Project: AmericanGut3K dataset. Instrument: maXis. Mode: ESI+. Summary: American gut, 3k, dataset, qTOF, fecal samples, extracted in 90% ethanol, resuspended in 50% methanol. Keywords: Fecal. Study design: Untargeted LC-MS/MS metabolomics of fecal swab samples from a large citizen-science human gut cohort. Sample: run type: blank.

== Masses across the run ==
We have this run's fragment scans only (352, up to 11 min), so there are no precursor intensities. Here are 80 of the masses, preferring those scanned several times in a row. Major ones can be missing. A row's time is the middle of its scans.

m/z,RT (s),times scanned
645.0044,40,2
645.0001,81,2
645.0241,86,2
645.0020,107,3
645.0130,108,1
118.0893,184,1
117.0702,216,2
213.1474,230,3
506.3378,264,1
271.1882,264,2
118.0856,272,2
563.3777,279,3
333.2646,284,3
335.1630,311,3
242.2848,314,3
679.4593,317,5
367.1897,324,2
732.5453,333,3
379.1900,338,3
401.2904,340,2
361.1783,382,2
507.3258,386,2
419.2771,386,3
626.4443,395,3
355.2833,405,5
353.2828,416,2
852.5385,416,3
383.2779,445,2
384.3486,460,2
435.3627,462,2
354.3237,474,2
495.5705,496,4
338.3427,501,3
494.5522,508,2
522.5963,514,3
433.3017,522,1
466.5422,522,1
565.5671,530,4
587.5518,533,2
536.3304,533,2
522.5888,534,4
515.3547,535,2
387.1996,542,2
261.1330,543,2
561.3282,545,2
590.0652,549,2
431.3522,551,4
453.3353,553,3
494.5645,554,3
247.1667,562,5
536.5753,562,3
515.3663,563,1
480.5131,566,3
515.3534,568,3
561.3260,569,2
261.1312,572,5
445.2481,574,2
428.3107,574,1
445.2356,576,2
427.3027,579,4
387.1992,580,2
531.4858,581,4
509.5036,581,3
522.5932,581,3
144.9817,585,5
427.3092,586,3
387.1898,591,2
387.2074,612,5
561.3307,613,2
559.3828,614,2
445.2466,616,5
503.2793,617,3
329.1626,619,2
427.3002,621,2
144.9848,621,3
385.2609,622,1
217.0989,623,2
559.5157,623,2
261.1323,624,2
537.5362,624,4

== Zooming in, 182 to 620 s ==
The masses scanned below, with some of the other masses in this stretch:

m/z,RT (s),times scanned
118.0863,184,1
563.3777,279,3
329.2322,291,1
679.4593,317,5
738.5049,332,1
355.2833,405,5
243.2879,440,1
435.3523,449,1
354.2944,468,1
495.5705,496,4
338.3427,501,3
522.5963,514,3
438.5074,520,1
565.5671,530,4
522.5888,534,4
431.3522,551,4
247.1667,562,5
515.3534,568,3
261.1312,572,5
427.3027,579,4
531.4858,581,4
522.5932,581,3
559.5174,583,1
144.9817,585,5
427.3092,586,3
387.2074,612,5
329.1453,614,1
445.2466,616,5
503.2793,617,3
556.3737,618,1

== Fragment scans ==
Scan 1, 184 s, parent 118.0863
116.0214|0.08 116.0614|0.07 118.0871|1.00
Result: Best ion formula, uncertain: C5H12NO2+.

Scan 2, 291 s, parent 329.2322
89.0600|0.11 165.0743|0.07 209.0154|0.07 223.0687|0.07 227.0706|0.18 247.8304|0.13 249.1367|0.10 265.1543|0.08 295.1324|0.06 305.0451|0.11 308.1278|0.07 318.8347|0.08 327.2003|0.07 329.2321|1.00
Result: Best ion formula, uncertain: C18H33O5+. This scan alone may not settle the call.

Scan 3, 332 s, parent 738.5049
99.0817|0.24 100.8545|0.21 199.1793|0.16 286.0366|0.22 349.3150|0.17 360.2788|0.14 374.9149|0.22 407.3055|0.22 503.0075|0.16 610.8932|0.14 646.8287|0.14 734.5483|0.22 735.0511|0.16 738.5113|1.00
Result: Best ion formula, uncertain: C41H73NO8P+. This scan alone may not settle the call.

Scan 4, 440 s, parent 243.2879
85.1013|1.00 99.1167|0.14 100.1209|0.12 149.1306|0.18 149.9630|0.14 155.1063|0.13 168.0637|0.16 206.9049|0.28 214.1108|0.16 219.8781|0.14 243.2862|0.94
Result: Best ion formula, uncertain: C16H36N+. What was isolated is the M+1 isotope of that ion.

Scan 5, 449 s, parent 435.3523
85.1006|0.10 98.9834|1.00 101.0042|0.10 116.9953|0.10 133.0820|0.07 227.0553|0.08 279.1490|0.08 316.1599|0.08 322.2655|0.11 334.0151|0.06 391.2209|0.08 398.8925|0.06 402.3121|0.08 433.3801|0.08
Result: Best ion formula, uncertain: C24H48N2NaO3+. This scan alone may not settle the call. Estimated probability 0.66.
Candidates for C24H48N2O3 [M+Na]+, with the chance of each: 2-amino-6-(octadecanoylamino)hexanoic acid, CCCCCCCCCCCCCCCCCC(=O)NCCCCC(N)C(=O)O: 0.37 | not listed: 0.63
Fragment ions: 85.1006 C6H13+

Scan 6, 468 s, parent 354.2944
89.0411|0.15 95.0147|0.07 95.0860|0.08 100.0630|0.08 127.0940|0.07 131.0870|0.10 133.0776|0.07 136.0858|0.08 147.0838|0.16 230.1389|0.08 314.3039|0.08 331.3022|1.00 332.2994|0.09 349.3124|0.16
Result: By mass alone: 136.0858 C7H10N3+, 95.0860 C7H11+.

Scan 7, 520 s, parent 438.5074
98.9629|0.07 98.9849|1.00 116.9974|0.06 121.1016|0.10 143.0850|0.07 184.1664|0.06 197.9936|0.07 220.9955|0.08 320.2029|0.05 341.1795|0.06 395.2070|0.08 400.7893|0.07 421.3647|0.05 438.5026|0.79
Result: By mass alone: 143.0850 C11H11+, 121.1016 C9H13+.

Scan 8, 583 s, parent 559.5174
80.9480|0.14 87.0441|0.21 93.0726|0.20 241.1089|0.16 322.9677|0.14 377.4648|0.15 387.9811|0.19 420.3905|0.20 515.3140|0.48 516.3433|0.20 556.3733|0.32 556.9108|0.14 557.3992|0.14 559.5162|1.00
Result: Composition C34H68N2NaO2+; not identified further. Another ion of the same compound would help confirm this.

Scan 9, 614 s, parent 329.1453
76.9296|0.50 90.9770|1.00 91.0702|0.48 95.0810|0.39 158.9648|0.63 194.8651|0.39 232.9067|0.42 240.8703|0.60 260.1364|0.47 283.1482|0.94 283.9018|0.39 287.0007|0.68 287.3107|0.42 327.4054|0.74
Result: Best ion formula, uncertain: C16H22N2NaO4+. This scan alone may not settle the call.

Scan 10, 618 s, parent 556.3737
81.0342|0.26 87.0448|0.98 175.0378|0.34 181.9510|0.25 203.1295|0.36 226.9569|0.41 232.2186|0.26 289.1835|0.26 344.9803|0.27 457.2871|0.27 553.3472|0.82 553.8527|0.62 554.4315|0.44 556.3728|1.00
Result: By mass alone: 87.0448 C4H7O2+, 81.0342 C5H5O+.

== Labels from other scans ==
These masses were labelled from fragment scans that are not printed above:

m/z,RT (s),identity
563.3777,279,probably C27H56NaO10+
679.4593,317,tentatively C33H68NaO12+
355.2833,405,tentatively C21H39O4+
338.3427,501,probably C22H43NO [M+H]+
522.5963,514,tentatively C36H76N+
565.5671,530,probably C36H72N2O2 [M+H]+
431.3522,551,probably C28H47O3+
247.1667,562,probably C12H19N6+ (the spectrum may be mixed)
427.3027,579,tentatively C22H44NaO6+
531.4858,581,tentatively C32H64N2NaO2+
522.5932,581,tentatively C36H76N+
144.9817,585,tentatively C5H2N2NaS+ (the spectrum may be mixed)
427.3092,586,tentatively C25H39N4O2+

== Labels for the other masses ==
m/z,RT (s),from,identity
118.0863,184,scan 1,tentatively C5H12NO2+
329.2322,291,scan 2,tentatively C18H33O5+
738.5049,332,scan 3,tentatively C41H73NO8P+
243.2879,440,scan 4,perhaps an isotope peak of C16H36N+
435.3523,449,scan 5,tentatively C24H48N2NaO3+
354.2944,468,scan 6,no label
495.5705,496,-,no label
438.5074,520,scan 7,no label
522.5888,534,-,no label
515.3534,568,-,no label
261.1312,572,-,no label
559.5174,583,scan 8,probably C34H68N2NaO2+
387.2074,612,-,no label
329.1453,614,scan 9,tentatively C16H22N2NaO4+
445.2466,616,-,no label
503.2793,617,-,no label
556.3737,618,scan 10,no label